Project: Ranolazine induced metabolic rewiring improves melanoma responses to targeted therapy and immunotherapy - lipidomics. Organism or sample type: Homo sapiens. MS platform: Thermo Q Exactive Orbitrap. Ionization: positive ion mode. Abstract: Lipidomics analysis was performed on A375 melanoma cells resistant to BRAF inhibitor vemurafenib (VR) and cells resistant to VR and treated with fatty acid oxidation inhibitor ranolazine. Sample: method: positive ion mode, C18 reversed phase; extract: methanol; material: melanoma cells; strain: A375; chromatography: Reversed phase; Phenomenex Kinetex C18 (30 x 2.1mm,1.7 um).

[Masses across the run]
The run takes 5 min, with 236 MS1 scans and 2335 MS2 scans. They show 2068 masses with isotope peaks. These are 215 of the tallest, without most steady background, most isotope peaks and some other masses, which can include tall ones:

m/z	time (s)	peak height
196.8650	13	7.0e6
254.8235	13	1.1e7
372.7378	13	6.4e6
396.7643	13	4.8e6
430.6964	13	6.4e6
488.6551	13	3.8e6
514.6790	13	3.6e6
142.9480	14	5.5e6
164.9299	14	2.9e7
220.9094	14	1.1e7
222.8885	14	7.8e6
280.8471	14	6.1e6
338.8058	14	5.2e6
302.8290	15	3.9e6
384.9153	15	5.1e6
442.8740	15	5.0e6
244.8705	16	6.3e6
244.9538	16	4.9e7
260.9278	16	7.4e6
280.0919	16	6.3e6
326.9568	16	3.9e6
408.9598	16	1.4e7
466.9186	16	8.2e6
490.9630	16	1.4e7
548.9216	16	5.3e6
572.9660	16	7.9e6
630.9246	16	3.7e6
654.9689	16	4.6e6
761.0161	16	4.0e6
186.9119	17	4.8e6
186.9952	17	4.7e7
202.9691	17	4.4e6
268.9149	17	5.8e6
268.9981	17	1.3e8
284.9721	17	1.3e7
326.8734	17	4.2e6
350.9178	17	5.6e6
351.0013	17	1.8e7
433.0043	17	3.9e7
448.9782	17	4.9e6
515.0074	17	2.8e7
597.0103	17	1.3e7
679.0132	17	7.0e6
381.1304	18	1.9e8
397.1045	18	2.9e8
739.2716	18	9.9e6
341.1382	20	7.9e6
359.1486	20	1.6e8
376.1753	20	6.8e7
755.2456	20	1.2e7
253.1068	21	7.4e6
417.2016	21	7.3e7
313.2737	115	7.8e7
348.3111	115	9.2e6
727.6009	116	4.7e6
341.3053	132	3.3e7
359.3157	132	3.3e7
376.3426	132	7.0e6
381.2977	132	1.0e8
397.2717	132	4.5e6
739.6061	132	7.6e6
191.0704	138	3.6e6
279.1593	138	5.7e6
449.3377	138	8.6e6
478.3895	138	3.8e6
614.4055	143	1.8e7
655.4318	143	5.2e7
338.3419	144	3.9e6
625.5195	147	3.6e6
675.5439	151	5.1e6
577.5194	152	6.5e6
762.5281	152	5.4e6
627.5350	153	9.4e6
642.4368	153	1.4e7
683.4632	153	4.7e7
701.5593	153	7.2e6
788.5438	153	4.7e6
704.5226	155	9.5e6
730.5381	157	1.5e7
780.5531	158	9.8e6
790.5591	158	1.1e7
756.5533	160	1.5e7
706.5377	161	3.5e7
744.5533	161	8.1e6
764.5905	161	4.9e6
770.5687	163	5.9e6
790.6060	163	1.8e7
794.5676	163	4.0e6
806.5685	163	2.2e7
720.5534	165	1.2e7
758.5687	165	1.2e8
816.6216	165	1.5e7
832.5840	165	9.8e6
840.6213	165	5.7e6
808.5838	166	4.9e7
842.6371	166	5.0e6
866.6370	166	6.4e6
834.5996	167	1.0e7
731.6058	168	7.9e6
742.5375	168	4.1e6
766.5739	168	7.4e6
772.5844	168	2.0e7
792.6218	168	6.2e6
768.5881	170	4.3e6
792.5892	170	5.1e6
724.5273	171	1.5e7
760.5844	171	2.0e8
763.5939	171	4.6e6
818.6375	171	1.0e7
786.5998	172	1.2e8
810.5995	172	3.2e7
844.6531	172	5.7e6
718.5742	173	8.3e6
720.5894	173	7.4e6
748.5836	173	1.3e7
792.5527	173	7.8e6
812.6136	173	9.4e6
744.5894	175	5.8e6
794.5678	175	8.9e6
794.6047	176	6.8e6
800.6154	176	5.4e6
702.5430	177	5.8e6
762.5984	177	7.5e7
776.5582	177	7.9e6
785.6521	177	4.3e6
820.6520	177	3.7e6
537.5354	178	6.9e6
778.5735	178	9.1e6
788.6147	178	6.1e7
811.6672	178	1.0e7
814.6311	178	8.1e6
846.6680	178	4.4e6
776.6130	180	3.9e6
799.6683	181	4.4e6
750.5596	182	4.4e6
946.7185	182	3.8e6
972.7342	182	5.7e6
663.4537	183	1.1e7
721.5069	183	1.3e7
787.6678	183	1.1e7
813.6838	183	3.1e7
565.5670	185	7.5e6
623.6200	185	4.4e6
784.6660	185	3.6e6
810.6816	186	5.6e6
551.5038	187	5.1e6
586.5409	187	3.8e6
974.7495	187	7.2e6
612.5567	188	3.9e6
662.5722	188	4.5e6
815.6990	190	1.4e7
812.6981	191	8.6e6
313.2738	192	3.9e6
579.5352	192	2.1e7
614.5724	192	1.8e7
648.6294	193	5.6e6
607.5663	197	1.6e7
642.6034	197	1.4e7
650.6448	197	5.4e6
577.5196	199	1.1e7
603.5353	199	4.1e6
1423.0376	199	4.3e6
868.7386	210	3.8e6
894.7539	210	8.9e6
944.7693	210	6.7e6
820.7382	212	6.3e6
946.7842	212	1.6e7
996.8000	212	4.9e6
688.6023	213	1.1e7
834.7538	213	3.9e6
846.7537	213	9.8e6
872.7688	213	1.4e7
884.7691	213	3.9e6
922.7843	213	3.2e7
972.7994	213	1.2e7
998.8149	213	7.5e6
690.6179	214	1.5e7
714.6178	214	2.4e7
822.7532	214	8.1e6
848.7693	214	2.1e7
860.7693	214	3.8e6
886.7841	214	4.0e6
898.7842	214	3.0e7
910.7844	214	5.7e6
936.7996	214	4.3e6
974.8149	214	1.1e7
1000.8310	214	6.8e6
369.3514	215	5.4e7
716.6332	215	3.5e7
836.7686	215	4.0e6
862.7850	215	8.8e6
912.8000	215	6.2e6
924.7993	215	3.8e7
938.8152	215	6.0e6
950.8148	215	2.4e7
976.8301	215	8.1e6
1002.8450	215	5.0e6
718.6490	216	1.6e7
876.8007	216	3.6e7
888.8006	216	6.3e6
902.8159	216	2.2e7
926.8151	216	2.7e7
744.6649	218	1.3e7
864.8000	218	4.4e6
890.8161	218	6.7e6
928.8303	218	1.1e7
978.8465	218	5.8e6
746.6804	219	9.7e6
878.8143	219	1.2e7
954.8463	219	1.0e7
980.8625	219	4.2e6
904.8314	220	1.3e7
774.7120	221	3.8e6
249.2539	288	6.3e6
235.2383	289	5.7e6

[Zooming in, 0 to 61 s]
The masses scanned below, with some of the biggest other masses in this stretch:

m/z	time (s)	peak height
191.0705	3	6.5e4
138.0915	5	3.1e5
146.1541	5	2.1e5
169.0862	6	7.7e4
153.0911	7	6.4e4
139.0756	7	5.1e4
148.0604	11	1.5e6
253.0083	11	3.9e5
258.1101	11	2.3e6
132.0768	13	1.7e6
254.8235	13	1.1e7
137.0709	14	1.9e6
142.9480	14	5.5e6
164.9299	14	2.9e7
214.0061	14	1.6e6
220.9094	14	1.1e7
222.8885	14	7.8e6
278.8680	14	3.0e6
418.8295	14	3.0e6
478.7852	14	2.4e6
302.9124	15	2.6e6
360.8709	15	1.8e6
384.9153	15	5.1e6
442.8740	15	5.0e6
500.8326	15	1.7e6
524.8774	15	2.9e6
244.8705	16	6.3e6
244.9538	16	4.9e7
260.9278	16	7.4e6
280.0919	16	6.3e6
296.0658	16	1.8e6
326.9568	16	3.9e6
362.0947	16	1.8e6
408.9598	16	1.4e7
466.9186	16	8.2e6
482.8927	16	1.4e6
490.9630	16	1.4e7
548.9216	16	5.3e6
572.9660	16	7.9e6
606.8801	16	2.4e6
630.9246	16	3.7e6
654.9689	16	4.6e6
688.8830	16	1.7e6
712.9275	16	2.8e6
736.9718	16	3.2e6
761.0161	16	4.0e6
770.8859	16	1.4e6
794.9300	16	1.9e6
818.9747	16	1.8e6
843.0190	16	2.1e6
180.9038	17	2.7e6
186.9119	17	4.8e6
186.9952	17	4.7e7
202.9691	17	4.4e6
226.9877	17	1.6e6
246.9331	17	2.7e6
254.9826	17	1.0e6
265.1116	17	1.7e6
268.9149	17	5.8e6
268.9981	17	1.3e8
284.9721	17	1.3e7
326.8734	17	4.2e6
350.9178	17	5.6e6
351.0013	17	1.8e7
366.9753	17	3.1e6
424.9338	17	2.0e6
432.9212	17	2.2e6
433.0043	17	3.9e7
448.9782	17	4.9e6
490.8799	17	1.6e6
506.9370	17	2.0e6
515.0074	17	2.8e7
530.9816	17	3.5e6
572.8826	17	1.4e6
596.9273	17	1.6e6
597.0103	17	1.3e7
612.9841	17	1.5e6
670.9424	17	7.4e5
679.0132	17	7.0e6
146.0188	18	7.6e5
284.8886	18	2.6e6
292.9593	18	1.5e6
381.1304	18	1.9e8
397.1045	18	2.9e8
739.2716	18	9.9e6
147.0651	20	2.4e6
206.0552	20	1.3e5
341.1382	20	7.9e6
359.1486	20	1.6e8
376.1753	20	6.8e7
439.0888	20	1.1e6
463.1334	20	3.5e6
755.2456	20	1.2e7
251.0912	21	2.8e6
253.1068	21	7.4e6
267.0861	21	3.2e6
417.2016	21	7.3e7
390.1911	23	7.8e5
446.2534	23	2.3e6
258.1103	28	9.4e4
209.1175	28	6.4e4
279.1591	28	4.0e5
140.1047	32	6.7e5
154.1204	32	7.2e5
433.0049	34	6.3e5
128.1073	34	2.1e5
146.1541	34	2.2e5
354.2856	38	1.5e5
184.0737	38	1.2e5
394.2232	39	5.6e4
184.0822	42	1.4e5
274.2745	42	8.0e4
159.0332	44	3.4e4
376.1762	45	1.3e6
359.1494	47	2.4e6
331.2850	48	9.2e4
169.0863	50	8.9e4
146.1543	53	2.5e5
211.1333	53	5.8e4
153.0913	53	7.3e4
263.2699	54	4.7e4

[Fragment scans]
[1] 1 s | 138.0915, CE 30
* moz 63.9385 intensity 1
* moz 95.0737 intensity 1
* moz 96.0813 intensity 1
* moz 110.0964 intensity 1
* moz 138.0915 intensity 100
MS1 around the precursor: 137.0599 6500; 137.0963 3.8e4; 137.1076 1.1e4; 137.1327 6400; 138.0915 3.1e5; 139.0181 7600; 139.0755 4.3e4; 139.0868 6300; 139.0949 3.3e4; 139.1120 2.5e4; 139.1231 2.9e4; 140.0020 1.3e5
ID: Ion formula C8H12NO+; adduct and structure open. Estimated probability 0.99.
Peak formulas, by exact mass:
  96.0813 C6H10N+ (C2H2O lost)
  110.0964 C7H12N+ (CO lost)
  138.0915 C8H12NO+ (precursor)
Possible structures for C8H12NO [M]+ (probability):
  Cc1cc[n+](C)c(C)c1O (in silico) (7%)
  Cc1ccc(C=[N+](C)C)o1 (in silico) (5%)
  1,2,6-trimethylpyridin-1-ium-3-ol, Cc1ccc(O)c(C)[n+]1C (5%)
  something else (83%)

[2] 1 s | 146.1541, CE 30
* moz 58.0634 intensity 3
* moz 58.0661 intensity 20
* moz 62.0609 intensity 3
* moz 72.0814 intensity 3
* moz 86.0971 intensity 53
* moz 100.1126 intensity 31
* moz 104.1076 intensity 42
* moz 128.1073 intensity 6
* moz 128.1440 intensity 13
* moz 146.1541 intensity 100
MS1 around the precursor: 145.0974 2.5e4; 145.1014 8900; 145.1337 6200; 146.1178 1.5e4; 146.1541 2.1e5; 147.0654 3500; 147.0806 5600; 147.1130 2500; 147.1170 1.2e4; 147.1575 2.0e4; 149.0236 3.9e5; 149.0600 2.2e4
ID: Likely formula C8H19NO ([M+H]+, ion C8H20NO+). Estimated probability 0.88. Class: Organonitrogen compounds.
Peak formulas, by exact mass:
  58.0661 C3H8N+ (C5H12O lost)
  62.0609 C2H8NO+ (C6H12 lost)
  72.0814 C4H10N+ (C4H10O lost)
  86.0971 C5H12N+ (C3H8O lost)
  100.1126 C6H14N+ (C2H6O lost)
  104.1076 C5H14NO+ (C3H6 lost)
  128.1440 C8H18N+ (H2O lost)
  146.1541 C8H20NO+ (precursor)
Possible structures for C8H19NO [M+H]+ (probability):
  N-ethyl-N-propylpropan-1-amine oxide, CCC[N+]([O-])(CC)CCC (31%)
  CCCC[N+](C)([O-])CCC (in silico) (6%)
  something else (63%)

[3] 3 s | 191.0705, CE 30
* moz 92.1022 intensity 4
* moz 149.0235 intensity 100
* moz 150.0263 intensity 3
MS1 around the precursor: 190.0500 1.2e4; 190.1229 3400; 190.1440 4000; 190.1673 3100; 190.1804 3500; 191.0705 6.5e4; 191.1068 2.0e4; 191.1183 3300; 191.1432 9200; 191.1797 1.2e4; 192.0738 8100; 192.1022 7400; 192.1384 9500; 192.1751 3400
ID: Ion formula C11H11O3+; adduct and structure open. Estimated probability 0.96.
Peak formulas, by exact mass:
  149.0235 C8H5O3+ (C3H6 lost)
Possible structures for C11H12O4 [M+H-H2O]+ (probability):
  2-propoxycarbonylbenzoic acid, CCCOC(=O)c1ccccc1C(=O)O (19%)
  something else (81%)

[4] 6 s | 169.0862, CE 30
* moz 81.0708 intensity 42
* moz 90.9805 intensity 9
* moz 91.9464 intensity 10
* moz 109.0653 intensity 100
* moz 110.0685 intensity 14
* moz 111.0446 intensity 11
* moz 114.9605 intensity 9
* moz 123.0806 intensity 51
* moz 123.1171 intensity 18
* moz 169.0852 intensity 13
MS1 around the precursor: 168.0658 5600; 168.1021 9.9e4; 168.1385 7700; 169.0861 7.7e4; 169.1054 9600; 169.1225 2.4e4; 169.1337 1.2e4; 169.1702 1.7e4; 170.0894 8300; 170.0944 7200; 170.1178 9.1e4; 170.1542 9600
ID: Likely formula C9H12O3 ([M+H]+, ion C9H13O3+). Estimated probability 0.92.
Peak formulas, by exact mass:
  81.0708 C6H9+ (C3H4O3 lost)
  109.0653 C7H9O+ (C2H4O2 lost)
  111.0446 C6H7O2+ (C3H6O lost)
  123.0806 C8H11O+ (CH2O2 lost)
  169.0852 C9H13O3+ (precursor)
Possible structures for C9H12O3 [M+H]+ (probability):
  3-methyl-2-(3-oxobutyl)-2H-furan-5-one, CC(=O)CCC1OC(=O)C=C1C (40%)
  3,5-dimethyl-5-(2-oxopropyl)furan-2-one, CC(=O)CC1(C)C=C(C)C(=O)O1 (10%)
  CC(=O)CCC1=C(C)COC1=O (in silico) (5%)
  something else (45%)

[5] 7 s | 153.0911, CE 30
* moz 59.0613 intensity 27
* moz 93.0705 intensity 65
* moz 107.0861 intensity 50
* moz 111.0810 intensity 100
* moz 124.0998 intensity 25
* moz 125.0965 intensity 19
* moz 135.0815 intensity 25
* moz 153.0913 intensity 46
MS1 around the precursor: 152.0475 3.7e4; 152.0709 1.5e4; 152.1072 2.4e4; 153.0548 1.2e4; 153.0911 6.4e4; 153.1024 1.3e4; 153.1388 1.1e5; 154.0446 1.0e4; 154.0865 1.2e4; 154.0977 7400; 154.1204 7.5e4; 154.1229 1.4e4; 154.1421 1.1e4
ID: Ion formula C9H13O2+; adduct and structure open. Estimated probability 1.00.
Peak formulas, by exact mass:
  93.0705 C7H9+ (C2H4O2 lost)
  107.0861 C8H11+ (CH2O2 lost)
  111.0810 C7H11O+ (C2H2O lost)
  125.0965 C8H13O+ (CO lost)
  135.0815 C9H11O+ (H2O lost)
  153.0913 C9H13O2+ (precursor)

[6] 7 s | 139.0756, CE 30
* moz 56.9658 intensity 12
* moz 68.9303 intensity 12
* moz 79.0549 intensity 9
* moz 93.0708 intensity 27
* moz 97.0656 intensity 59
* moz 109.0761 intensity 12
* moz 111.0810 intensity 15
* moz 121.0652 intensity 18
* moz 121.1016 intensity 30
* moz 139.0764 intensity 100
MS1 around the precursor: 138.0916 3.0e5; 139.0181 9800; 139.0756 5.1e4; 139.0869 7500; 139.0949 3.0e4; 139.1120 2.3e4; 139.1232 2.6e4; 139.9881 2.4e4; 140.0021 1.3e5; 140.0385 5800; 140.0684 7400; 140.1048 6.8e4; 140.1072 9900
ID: Ion formula C8H11O2+; adduct and structure open. Estimated probability 1.00.
Peak formulas, by exact mass:
  79.0549 C6H7+ (C2H4O2 lost)
  93.0708 C7H9+ (CH2O2 lost)
  97.0656 C6H9O+ (C2H2O lost)
  111.0810 C7H11O+ (CO lost)
  121.0652 C8H9O+ (H2O lost)
  139.0764 C8H11O2+ (precursor)
Possible structures for C8H10O2 [M+H]+ (probability):
  2-Acetyl-3,5-dimethylfuran, CC(=O)c1oc(C)cc1C (5%)
  3-Acetyl-2,5-dimethylfuran, CC(=O)c1cc(C)oc1C (5%)
  1-(4,5-dimethylfuran-2-yl)ethanone, CC(=O)c1cc(C)c(C)o1 (4%)
  [(E)-hex-2-en-4-ynyl] acetate, CC#CC=CCOC(C)=O (3%)
  something else (83%)

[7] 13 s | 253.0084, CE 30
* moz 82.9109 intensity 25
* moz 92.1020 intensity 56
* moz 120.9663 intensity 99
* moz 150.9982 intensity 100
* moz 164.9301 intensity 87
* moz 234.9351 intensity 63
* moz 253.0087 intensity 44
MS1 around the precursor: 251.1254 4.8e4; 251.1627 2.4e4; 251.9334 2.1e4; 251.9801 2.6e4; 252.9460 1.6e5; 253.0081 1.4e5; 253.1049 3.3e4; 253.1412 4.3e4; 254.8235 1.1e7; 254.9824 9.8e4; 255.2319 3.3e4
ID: Likely formula C5H11O8P ([M+Na]+, ion C5H11NaO8P+). Much of the strong signal is not assigned to this ion. The spectrum may be mixed.

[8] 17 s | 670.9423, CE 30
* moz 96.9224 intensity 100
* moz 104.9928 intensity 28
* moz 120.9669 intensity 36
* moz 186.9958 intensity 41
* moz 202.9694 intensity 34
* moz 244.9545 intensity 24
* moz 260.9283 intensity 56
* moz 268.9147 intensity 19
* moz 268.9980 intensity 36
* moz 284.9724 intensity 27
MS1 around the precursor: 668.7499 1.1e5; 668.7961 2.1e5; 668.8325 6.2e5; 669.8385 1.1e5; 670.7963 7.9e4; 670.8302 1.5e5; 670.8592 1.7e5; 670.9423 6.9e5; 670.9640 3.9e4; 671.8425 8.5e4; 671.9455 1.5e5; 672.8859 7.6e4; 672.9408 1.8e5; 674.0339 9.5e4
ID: Likely inorganic or metal-containing ion. Estimated probability 0.80.

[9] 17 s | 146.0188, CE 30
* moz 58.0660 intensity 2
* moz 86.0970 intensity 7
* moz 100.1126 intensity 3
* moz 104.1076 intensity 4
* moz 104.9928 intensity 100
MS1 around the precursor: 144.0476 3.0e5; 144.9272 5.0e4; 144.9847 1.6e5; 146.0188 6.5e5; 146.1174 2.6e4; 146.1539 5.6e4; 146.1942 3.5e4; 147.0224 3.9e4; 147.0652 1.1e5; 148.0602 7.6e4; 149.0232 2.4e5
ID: Reads as salt cluster ion (C4H6NO2Na2+). Estimated probability 0.97.

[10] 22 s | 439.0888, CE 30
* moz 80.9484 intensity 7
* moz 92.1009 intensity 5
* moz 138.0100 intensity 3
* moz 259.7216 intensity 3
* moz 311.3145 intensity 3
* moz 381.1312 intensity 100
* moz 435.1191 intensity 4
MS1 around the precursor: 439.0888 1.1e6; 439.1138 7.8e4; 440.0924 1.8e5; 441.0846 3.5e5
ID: No confident formula. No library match.

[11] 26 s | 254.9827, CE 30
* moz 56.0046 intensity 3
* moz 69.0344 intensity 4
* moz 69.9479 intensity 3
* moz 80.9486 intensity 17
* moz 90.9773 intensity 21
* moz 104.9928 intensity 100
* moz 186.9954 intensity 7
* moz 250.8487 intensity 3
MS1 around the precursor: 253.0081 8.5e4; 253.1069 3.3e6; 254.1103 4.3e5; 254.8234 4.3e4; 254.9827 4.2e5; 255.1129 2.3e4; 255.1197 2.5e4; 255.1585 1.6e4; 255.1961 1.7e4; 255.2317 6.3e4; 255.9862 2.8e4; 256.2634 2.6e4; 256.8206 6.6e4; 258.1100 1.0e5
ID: Reads as salt cluster ion (C5H7O6Na4+). Estimated probability 0.97.

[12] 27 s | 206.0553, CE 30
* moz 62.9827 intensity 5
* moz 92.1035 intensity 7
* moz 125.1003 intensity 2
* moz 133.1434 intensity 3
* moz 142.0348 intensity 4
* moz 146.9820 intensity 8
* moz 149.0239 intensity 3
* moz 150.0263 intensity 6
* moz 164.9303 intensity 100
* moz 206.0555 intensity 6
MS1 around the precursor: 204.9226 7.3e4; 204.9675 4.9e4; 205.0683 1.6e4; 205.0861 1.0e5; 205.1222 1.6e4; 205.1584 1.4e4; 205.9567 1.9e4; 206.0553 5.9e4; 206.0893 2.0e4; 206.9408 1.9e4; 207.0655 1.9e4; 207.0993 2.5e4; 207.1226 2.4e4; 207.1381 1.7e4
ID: Best ion formula, uncertain: C5H14NNaO4P+. Much of the strong signal is not assigned to this ion.

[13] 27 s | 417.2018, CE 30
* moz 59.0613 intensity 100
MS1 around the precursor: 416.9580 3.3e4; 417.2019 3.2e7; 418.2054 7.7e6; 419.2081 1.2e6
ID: Best ion formula, uncertain: C22H29N2O6+. Another ion of the same compound would help confirm this. Estimated probability 0.85.
Peak formulas, by exact mass:
  59.0613 C2H7N2+

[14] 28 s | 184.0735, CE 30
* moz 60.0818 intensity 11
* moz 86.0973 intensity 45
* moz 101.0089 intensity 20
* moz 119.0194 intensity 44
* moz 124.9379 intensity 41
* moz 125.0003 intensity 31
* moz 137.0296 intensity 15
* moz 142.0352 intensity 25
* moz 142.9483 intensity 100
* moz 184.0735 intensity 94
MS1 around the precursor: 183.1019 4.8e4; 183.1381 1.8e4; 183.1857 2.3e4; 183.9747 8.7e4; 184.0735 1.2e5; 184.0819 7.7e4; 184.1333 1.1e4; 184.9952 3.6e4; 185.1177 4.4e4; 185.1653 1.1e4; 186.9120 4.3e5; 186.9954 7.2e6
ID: Best ion formula, uncertain: C5H15NO4P+. Much of the strong signal is not assigned to this ion. The spectrum may be mixed.

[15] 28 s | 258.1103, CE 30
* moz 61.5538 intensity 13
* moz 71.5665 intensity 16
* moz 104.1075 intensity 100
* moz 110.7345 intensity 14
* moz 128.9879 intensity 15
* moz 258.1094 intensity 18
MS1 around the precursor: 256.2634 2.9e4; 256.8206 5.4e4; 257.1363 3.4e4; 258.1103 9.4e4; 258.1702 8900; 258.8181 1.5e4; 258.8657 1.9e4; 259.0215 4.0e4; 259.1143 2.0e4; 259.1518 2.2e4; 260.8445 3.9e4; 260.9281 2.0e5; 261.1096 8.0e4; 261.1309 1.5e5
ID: Ion formula C8H21NO6P+; adduct and structure open. This scan alone may not settle the call. Estimated probability 0.90.
Peak formulas, by exact mass:
  104.1075 C5H14NO+
  258.1094 C8H21NO6P+ (precursor)

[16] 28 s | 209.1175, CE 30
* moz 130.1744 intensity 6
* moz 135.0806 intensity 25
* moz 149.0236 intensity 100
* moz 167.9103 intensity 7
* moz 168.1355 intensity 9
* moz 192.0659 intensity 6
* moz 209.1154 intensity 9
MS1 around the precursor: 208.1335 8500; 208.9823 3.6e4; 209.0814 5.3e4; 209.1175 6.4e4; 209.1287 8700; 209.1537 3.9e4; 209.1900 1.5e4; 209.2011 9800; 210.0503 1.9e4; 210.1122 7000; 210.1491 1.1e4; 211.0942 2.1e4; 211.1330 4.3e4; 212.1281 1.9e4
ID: Best ion formula, uncertain: C12H17O3+. May be an in-source fragment. Much of the strong signal is not assigned to this ion. The spectrum may be mixed.

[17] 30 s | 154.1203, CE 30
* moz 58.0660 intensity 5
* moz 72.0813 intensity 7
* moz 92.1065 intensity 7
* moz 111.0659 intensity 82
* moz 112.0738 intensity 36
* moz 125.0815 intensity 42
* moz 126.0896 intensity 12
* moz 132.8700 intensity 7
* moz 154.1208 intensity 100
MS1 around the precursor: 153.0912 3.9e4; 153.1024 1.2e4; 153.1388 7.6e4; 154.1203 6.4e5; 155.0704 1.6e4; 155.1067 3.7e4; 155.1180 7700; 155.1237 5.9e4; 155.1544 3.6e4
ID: Best ion formula, uncertain: C7H17NNaO+. Estimated probability 0.73.
Peak formulas, by exact mass:
  58.0660 C3H8N+ (C4H9NaO lost)
  72.0813 C4H10N+ (C3H7NaO lost)
  112.0738 C4H11NNaO+ (C3H6 lost)
  126.0896 C5H13NNaO+ (C2H4 lost)
  154.1208 C7H17NNaO+ (precursor)
Possible structures for C7H17NO [M+Na]+ (probability):
  N,N-diethylpropan-2-amine oxide, CC[N+]([O-])(CC)C(C)C (27%)
  N,N-diethylpropan-1-amine oxide, CCC[N+]([O-])(CC)CC (in silico) (7%)
  something else (66%)

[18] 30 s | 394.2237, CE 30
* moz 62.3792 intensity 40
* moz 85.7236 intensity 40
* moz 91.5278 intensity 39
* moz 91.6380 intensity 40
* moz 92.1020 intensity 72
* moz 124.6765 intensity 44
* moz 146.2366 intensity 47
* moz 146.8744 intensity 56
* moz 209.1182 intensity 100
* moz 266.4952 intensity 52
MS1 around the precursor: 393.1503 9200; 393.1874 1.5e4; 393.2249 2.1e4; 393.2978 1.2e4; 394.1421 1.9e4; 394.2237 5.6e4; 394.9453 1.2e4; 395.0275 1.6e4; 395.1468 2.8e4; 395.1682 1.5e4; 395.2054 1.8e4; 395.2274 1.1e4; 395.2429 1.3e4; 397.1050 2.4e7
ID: Best ion formula, uncertain: C21H32NO6+. This scan alone may not settle the call. Much of the strong signal is not assigned to this ion.

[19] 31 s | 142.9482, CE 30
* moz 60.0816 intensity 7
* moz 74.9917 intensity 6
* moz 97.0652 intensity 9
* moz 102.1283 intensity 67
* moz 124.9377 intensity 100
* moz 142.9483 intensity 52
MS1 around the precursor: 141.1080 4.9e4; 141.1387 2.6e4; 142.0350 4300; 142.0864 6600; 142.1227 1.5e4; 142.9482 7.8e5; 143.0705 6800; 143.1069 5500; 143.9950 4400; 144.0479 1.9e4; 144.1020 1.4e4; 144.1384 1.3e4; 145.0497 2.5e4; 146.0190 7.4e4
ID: Neutral losses: H2O to 124.9377. No confident formula. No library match.

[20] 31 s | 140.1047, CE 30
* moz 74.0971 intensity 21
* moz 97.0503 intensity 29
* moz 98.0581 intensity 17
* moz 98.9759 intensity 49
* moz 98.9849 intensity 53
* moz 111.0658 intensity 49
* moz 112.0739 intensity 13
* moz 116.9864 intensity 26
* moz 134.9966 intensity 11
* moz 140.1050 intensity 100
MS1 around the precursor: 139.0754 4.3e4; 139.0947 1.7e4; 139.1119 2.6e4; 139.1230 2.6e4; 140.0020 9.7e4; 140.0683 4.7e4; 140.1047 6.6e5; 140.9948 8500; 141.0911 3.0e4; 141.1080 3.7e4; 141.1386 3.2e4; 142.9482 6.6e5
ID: Neutral losses: C2H4 to 112.0739, C3H6 to 98.0581. Small ions: 74.0971 C4H12N+. No confident formula. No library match.

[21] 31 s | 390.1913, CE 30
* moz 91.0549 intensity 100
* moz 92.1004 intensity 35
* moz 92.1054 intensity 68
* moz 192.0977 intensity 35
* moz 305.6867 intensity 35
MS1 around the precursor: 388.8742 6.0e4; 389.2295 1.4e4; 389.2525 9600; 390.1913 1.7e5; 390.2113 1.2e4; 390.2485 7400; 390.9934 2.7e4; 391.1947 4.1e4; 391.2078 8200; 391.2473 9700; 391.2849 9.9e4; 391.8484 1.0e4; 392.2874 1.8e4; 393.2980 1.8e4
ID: Best ion formula, uncertain: C21H28NO6+. Much of the strong signal is not assigned to this ion.

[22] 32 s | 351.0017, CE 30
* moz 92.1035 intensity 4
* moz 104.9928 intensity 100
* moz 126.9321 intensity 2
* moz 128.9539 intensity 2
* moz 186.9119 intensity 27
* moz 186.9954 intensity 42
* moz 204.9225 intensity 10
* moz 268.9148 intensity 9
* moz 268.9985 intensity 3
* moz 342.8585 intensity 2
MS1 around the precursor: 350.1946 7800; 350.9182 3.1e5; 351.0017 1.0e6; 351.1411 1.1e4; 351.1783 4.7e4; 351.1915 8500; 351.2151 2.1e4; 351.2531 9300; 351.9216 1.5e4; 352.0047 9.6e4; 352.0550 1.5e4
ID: Reads as salt cluster ion (C8H12O8Na5+). Estimated probability 0.97.

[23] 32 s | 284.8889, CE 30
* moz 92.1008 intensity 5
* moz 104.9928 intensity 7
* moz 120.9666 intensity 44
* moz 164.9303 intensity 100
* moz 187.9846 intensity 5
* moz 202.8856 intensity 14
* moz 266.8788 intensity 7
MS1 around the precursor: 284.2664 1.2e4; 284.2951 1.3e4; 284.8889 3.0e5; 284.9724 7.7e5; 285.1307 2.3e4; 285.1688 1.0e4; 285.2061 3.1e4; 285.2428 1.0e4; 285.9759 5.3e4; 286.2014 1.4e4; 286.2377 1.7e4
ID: Likely inorganic or metal-containing ion. Estimated probability 0.80. The spectrum may be mixed.

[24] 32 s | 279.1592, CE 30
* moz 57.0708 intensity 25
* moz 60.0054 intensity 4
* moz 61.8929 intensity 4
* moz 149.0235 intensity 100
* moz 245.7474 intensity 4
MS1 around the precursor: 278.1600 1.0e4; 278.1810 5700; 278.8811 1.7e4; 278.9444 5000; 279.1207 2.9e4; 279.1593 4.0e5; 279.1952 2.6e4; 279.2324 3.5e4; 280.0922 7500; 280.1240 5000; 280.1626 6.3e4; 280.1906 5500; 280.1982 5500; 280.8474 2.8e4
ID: [M+H]+ of C16H22O4; a weak lead is Diisobutyl phthalate, CC(C)COC(=O)c1ccccc1C(=O)OCC(C)C or something close to it. Estimated probability 0.52.
Peak formulas, by exact mass:
  57.0708 C4H9+
  149.0235 C8H5O3+

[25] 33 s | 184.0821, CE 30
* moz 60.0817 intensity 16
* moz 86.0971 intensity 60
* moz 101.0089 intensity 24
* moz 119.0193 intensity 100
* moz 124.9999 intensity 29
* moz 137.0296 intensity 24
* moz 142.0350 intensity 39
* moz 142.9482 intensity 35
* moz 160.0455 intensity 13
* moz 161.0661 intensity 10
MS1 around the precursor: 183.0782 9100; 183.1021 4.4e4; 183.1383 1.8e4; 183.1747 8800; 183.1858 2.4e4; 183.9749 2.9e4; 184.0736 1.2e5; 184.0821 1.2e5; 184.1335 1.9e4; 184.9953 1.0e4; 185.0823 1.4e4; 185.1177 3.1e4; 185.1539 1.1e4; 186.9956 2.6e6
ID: Neutral losses: C3H6 to 142.0350. No confident formula. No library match. The spectrum may be mixed.

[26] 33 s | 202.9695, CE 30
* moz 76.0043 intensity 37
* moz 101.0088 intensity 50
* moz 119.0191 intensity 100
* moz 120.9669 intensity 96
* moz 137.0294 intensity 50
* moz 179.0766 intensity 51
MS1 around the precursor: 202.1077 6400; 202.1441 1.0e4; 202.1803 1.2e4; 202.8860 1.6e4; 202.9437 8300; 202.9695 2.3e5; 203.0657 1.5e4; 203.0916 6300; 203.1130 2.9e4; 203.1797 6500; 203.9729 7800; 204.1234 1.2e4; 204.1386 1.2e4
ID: Likely inorganic or metal-containing ion. This scan alone may not settle the call. Estimated probability 0.78.

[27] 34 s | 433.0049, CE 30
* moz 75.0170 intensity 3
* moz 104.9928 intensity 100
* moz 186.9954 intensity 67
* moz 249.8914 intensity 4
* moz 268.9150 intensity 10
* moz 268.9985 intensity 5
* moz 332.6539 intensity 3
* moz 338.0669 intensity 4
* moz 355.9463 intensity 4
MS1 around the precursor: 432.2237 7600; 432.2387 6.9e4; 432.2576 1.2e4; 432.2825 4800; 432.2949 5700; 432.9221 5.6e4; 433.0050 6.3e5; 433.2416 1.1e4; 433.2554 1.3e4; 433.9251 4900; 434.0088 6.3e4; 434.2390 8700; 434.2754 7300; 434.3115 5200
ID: Reads as salt cluster ion (C10H15O10Na6+). Estimated probability 0.87.

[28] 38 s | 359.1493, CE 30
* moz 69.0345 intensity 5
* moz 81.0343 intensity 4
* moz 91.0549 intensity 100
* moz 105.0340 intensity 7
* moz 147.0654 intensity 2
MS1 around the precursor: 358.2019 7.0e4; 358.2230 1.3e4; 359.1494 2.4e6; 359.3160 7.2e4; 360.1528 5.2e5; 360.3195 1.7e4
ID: Likely formula C20H22O6 ([M+H]+, ion C20H23O6+). Estimated probability 0.87.
Peak formulas, by exact mass:
  69.0345 C4H5O+
  81.0343 C5H5O+
  91.0549 C7H7+
  105.0340 C7H5O+

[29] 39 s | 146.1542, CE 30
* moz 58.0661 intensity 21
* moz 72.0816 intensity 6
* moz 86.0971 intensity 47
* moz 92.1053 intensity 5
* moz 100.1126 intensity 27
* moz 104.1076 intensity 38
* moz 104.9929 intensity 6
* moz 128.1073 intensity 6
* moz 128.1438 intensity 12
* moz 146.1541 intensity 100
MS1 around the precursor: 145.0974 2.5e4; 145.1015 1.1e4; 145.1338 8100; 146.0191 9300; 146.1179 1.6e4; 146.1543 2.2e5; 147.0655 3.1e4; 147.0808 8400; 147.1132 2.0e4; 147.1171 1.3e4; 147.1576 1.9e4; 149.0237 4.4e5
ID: Likely formula C8H19NO ([M+H]+, ion C8H20NO+). Estimated probability 0.90.
Peak formulas, by exact mass:
  58.0661 C3H8N+ (C5H12O lost)
  72.0816 C4H10N+ (C4H10O lost)
  86.0971 C5H12N+ (C3H8O lost)
  100.1126 C6H14N+ (C2H6O lost)
  104.1076 C5H14NO+ (C3H6 lost)
  128.1438 C8H18N+ (H2O lost)
  146.1541 C8H20NO+ (precursor)
Possible structures for C8H19NO [M+H]+ (probability):
  N-ethyl-N-propylpropan-1-amine oxide, CCC[N+]([O-])(CC)CCC (31%)
  CCCC[N+](C)([O-])CCC (in silico) (6%)
  something else (63%)

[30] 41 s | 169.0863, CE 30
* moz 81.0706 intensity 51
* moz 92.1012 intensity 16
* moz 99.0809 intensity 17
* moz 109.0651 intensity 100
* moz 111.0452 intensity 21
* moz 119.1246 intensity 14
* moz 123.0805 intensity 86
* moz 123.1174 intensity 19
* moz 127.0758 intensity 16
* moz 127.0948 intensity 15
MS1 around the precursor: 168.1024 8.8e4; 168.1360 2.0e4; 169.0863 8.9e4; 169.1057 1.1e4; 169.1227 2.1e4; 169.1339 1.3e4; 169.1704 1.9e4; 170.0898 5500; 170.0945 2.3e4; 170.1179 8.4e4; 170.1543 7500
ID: Likely formula C9H12O3 ([M+H]+, ion C9H13O3+). Estimated probability 0.93.
Peak formulas, by exact mass:
  81.0706 C6H9+ (C3H4O3 lost)
  99.0809 C6H11O+ (C3H2O2 lost)
  109.0651 C7H9O+ (C2H4O2 lost)
  111.0452 C6H7O2+ (C3H6O lost)
  123.0805 C8H11O+ (CH2O2 lost)
  127.0758 C7H11O2+ (C2H2O lost)
Possible structures for C9H12O3 [M+H]+ (probability):
  3-methyl-2-(3-oxobutyl)-2H-furan-5-one, CC(=O)CCC1OC(=O)C=C1C (40%)
  3,5-dimethyl-5-(2-oxopropyl)furan-2-one, CC(=O)CC1(C)C=C(C)C(=O)O1 (10%)
  CC(=O)CCC1=C(C)COC1=O (in silico) (5%)
  something else (45%)

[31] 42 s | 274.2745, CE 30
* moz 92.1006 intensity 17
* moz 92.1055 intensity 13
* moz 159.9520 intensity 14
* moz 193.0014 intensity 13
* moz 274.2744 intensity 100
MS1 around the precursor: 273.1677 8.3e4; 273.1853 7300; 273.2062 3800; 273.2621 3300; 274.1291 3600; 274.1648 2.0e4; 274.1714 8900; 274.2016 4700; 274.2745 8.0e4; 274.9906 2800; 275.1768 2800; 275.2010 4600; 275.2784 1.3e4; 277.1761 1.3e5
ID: Best ion formula, uncertain: C16H36NO2+.

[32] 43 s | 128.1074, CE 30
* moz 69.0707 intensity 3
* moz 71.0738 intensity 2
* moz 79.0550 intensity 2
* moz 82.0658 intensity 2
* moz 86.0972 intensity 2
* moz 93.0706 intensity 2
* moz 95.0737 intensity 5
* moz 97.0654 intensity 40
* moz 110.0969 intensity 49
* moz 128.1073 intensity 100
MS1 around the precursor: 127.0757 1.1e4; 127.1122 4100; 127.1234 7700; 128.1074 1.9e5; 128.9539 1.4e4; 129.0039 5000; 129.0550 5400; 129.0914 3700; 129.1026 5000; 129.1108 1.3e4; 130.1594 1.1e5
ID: Likely formula C7H13NO ([M+H]+, ion C7H14NO+). Estimated probability 0.91.
Peak formulas, by exact mass:
  69.0707 C5H9+ (C2H5NO lost)
  86.0972 C5H12N+ (C2H2O lost)
  97.0654 C6H9O+ (CH5N lost)
  110.0969 C7H12N+ (H2O lost)
  128.1073 C7H14NO+ (precursor)
Possible structures for C7H13NO [M+H]+ (probability):
  5-methyliminohexan-2-one, CN=C(C)CCC(C)=O (21%)
  something else (79%)

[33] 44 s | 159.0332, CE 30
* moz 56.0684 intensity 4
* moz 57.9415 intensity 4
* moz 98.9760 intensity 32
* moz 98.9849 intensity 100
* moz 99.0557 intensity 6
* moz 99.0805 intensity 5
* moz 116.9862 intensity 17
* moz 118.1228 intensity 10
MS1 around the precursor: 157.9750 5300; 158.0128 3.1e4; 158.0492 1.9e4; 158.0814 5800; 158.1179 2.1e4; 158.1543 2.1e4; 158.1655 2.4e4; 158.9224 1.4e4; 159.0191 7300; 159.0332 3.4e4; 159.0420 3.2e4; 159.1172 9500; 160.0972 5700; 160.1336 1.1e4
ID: Likely inorganic or metal-containing ion. Estimated probability 0.80. The spectrum may be mixed.

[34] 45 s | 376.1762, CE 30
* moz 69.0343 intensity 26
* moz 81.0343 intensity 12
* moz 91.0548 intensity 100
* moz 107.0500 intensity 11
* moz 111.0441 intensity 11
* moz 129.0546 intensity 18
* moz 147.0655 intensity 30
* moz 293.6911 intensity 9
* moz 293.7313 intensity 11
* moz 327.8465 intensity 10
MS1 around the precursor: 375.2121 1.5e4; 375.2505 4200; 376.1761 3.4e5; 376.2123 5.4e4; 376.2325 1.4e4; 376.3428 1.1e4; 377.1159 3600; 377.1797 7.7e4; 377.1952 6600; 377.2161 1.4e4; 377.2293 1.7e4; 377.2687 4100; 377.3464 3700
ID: Likely formula C20H22O6 ([M+NH4]+, ion C20H26NO6+). Estimated probability 0.97.
Peak formulas, by exact mass:
  69.0343 C4H5O+
  81.0343 C5H5O+
  91.0548 C7H7+
  107.0500 C7H7O+
  111.0441 C6H7O2+
  129.0546 C6H9O3+
  147.0655 C6H11O4+
Possible structures for C20H22O6 [M+NH4]+ (probability):
  OCC(O)C1OC(c2ccccc2)OC2COC(c3ccccc3)OC21 (15%)
  OCC1OC(c2ccccc2)OC2C(CO)OC(c3ccccc3)OC12 (9%)
  OCC1OC(c2ccccc2)OCC(O)C2OC(c3ccccc3)OC12 (6%)
  OC1COC(c2ccccc2)OCC2OC(c3ccccc3)OC2C1O (5%)
  OC1COC(c2ccccc2)OC(C2COC(c3ccccc3)O2)C1O (5%)
  something else (60%)

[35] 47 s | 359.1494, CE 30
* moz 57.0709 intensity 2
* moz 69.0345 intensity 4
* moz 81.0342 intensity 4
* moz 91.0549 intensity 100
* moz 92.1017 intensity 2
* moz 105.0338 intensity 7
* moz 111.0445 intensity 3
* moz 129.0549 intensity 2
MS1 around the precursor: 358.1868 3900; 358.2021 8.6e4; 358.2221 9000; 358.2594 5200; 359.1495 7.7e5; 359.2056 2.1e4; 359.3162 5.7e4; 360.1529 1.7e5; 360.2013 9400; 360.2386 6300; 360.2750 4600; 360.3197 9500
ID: Likely formula C20H22O6 ([M+H]+, ion C20H23O6+). Estimated probability 0.87.
Peak formulas, by exact mass:
  69.0345 C4H5O+
  91.0549 C7H7+
  105.0338 C7H5O+

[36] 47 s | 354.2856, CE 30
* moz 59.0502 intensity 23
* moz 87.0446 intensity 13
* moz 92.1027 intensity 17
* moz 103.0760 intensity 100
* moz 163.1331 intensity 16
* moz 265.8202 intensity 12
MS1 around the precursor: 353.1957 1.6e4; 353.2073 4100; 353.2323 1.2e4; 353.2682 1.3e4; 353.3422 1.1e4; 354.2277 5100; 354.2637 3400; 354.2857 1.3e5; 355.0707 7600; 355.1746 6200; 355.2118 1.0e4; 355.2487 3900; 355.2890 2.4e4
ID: Likely formula C17H36O6 ([M+NH4]+, ion C17H40NO6+). Estimated probability 0.91. Class: Organooxygen compounds.
Peak formulas, by exact mass:
  59.0502 C3H7O+
  87.0446 C4H7O2+
  103.0760 C5H11O2+
  163.1331 C8H19O3+
Possible structures for C17H36O6 [M+NH4]+ (probability):
  CCCCOCCOCCOCOCCOCCOCCCC (32%)
  something else (68%)

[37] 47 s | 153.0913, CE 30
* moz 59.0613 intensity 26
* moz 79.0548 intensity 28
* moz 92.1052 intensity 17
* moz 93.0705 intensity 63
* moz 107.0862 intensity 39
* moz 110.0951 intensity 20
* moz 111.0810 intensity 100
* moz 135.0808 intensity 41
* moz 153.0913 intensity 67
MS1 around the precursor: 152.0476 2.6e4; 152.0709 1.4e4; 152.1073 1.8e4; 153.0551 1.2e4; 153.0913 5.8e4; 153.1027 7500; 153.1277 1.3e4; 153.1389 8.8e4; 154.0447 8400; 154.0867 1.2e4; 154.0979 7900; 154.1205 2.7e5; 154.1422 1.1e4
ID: Ion formula C9H13O2+; adduct and structure open. Estimated probability 1.00.
Peak formulas, by exact mass:
  79.0548 C6H7+ (C3H6O2 lost)
  93.0705 C7H9+ (C2H4O2 lost)
  107.0862 C8H11+ (CH2O2 lost)
  111.0810 C7H11O+ (C2H2O lost)
  135.0808 C9H11O+ (H2O lost)
  153.0913 C9H13O2+ (precursor)

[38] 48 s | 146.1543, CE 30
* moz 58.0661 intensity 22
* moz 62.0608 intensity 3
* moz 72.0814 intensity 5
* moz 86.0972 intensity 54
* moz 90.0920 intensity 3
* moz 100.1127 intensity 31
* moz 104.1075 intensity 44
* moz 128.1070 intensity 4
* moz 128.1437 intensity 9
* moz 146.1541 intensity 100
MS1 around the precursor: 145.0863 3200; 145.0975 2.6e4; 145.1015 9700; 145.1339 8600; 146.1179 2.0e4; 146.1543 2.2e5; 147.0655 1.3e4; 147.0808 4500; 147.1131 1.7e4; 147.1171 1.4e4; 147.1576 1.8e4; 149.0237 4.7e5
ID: Likely formula C8H19NO ([M+H]+, ion C8H20NO+). Estimated probability 0.90. Class: Organonitrogen compounds.
Peak formulas, by exact mass:
  58.0661 C3H8N+ (C5H12O lost)
  62.0608 C2H8NO+ (C6H12 lost)
  72.0814 C4H10N+ (C4H10O lost)
  86.0972 C5H12N+ (C3H8O lost)
  90.0920 C4H12NO+ (C4H8 lost)
  100.1127 C6H14N+ (C2H6O lost)
  104.1075 C5H14NO+ (C3H6 lost)
  128.1437 C8H18N+ (H2O lost)
  146.1541 C8H20NO+ (precursor)
Possible structures for C8H19NO [M+H]+ (probability):
  N-ethyl-N-propylpropan-1-amine oxide, CCC[N+]([O-])(CC)CCC (31%)
  CCCC[N+](C)([O-])CCC (in silico) (6%)
  something else (63%)

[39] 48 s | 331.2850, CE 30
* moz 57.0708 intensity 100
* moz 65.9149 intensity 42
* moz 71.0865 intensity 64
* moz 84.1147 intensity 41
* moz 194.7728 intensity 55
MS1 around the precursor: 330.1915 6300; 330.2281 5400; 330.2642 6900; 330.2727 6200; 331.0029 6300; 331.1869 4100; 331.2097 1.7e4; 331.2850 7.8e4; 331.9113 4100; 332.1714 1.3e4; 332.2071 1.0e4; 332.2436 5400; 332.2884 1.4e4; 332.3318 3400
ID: Ion formula C19H39O4+; adduct and structure open. Estimated probability 0.96.
Peak formulas, by exact mass:
  57.0708 C4H9+
  71.0865 C5H11+

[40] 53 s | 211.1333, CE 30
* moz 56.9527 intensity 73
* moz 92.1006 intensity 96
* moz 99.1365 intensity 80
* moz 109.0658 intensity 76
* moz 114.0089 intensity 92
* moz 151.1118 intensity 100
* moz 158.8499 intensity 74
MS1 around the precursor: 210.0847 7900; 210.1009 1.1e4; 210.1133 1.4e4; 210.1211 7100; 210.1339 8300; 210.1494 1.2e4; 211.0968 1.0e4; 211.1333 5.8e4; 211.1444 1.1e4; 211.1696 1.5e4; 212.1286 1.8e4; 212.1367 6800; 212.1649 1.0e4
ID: Best ion formula, uncertain: C12H19O3+. This scan alone may not settle the call. Much of the strong signal is not assigned to this ion.

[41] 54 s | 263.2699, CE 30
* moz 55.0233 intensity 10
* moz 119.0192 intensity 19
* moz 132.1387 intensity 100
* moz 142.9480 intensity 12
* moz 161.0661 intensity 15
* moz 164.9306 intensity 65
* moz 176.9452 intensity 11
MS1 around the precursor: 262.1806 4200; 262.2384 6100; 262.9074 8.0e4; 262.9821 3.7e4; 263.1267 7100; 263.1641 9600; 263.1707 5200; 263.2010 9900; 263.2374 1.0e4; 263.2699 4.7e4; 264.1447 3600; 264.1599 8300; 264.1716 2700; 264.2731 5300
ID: Best ion formula, uncertain: C14H35N2O2+. This scan alone may not settle the call. Much of the strong signal is not assigned to this ion. The spectrum may be mixed.

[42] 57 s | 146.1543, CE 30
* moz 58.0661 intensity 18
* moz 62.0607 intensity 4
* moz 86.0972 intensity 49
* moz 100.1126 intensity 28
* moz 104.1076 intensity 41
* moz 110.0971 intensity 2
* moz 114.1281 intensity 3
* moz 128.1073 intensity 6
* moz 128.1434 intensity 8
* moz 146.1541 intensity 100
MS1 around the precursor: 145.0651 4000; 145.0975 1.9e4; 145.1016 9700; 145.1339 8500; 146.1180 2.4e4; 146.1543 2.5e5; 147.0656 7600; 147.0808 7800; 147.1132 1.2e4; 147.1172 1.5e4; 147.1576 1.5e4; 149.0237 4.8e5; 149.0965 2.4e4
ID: Likely formula C8H19NO ([M+H]+, ion C8H20NO+). Estimated probability 0.90.
Peak formulas, by exact mass:
  58.0661 C3H8N+ (C5H12O lost)
  62.0607 C2H8NO+ (C6H12 lost)
  86.0972 C5H12N+ (C3H8O lost)
  100.1126 C6H14N+ (C2H6O lost)
  104.1076 C5H14NO+ (C3H6 lost)
  114.1281 C7H16N+ (CH4O lost)
  128.1434 C8H18N+ (H2O lost)
  146.1541 C8H20NO+ (precursor)
Possible structures for C8H19NO [M+H]+ (probability):
  N-ethyl-N-propylpropan-1-amine oxide, CCC[N+]([O-])(CC)CCC (31%)
  CCCC[N+](C)([O-])CCC (in silico) (6%)
  something else (63%)

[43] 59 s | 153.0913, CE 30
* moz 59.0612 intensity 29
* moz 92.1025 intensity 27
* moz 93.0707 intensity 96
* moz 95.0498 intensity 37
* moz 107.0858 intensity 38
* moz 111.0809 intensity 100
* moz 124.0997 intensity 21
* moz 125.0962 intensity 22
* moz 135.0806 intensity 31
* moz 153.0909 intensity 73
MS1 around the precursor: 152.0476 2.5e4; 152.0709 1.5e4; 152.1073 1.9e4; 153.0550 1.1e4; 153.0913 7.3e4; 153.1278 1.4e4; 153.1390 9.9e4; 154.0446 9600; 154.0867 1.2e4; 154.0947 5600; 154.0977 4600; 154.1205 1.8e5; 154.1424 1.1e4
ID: Ion formula C9H13O2+; adduct and structure open. Estimated probability 1.00.
Peak formulas, by exact mass:
  93.0707 C7H9+ (C2H4O2 lost)
  95.0498 C6H7O+ (C3H6O lost)
  107.0858 C8H11+ (CH2O2 lost)
  111.0809 C7H11O+ (C2H2O lost)
  125.0962 C8H13O+ (CO lost)
  135.0806 C9H11O+ (H2O lost)
  153.0909 C9H13O2+ (precursor)

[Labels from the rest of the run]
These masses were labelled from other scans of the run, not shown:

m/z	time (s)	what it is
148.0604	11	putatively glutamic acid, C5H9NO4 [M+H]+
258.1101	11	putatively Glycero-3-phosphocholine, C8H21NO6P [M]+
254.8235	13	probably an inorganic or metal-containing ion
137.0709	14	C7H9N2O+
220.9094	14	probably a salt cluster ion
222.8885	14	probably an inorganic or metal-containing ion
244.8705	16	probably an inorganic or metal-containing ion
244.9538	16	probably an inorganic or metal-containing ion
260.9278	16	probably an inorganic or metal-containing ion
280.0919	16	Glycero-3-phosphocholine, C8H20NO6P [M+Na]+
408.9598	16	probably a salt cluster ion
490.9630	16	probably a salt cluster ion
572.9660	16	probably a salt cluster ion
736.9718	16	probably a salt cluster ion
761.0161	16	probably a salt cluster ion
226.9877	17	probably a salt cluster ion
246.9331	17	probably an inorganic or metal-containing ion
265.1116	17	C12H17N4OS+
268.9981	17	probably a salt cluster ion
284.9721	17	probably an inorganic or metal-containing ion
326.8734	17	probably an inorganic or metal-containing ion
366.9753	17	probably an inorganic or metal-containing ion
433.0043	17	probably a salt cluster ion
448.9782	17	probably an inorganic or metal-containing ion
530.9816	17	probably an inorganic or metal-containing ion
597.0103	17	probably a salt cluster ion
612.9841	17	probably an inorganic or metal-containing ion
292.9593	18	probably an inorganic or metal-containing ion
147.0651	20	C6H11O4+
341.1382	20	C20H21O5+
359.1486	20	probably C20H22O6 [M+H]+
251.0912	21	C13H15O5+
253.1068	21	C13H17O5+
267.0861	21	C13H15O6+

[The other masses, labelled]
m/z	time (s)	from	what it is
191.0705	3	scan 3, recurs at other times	C11H11O3+ (perhaps background, or a peak's tail)
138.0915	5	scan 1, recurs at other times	C8H12NO+ (perhaps background, or a peak's tail)
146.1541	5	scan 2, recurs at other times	probably C8H19NO [M+H]+ (perhaps background, or a peak's tail)
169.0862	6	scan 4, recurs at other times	probably C9H12O3 [M+H]+ (perhaps background, or a peak's tail)
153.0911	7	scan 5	C9H13O2+
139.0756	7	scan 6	C8H11O2+
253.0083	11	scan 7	probably C5H11O8P [M+Na]+ (the spectrum may be mixed)
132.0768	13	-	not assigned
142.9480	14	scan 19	not assigned
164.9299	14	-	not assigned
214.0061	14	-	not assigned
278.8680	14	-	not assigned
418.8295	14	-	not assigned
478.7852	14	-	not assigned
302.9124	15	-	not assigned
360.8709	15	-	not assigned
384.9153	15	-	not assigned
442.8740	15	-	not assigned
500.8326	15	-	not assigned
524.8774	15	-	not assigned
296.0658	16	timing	probably [M+K]+ of the molecule that gives 280.0919 (Glycero-3-phosphocholine)
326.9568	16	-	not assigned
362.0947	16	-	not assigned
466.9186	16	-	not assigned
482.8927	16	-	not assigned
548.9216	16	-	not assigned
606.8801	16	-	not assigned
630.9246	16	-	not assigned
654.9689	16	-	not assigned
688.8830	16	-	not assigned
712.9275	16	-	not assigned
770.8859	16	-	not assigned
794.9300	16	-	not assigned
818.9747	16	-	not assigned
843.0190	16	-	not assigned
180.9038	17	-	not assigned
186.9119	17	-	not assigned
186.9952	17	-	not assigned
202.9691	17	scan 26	probably an inorganic or metal-containing ion
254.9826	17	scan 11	probably a salt cluster ion
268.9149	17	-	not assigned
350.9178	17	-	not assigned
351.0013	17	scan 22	probably a salt cluster ion
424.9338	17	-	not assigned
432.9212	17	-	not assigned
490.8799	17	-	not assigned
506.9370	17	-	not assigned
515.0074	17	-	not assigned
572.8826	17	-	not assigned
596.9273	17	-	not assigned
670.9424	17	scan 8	probably an inorganic or metal-containing ion
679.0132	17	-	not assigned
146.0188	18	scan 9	probably a salt cluster ion
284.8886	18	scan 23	probably an inorganic or metal-containing ion
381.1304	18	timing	probably [M+Na]+ of the molecule that gives 359.1486 (C20H22O6)
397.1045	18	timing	probably [M+K]+ of the molecule that gives 359.1486 (C20H22O6)
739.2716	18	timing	probably [2M+Na]+ of the molecule that gives 359.1486 (C20H22O6)
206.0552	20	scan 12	tentatively C5H14NNaO4P+ (the spectrum may be mixed)
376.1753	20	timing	probably [M+NH4]+ of the molecule that gives 359.1486 (C20H22O6)
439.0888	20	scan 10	not assigned
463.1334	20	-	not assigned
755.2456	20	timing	probably [2M+K]+ of the molecule that gives 359.1486 (C20H22O6)
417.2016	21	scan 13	tentatively C22H29N2O6+
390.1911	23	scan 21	tentatively C21H28NO6+ (the spectrum may be mixed)
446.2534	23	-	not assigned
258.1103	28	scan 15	probably C8H21NO6P+
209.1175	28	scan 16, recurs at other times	tentatively C12H17O3+ (the spectrum may be mixed) (perhaps background, or a peak's tail)
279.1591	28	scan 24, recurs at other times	tentatively Diisobutyl phthalate or an isomer, C16H22O4 [M+H]+, usually a lab contaminant (perhaps background, or a peak's tail)
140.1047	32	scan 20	not assigned
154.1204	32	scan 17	tentatively C7H17NNaO+
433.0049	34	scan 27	probably a salt cluster ion
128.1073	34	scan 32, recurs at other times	probably C7H13NO [M+H]+ (perhaps background, or a peak's tail)
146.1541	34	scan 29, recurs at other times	probably C8H19NO [M+H]+ (perhaps background, or a peak's tail)
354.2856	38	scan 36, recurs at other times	probably C17H36O6 [M+NH4]+ (perhaps background, or a peak's tail)
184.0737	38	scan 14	tentatively C5H15NO4P+ (the spectrum may be mixed)
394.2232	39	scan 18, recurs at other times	tentatively C21H32NO6+ (the spectrum may be mixed) (perhaps background, or a peak's tail)
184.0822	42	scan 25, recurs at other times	not assigned (perhaps background, or a peak's tail)
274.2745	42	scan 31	tentatively C16H36NO2+
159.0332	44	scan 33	probably an inorganic or metal-containing ion
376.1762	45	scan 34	probably C20H22O6 [M+NH4]+
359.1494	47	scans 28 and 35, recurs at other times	probably C20H22O6 [M+H]+ (perhaps background, or a peak's tail)
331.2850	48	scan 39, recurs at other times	C19H39O4+ (perhaps background, or a peak's tail)
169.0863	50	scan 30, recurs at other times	probably C9H12O3 [M+H]+ (perhaps background, or a peak's tail)
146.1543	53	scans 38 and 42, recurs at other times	probably C8H19NO [M+H]+ (perhaps background, or a peak's tail)
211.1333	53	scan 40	tentatively C12H19O3+ (the spectrum may be mixed)
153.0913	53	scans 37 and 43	C9H13O2+
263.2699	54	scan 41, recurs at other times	tentatively C14H35N2O2+ (the spectrum may be mixed) (perhaps background, or a peak's tail)

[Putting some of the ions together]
- At 16 s, 2 masses probably come from one molecule, Glycero-3-phosphocholine (C8H20NO6P): 280.0919 [M+Na]+ and 296.0658 [M+K]+.
- At 20 s, 6 masses probably come from one molecule, C20H22O6: 359.1486 [M+H]+, 381.1304 [M+Na]+, 376.1753 [M+NH4]+, 397.1045 [M+K]+, 739.2716 [2M+Na]+ and 755.2456 [2M+K]+.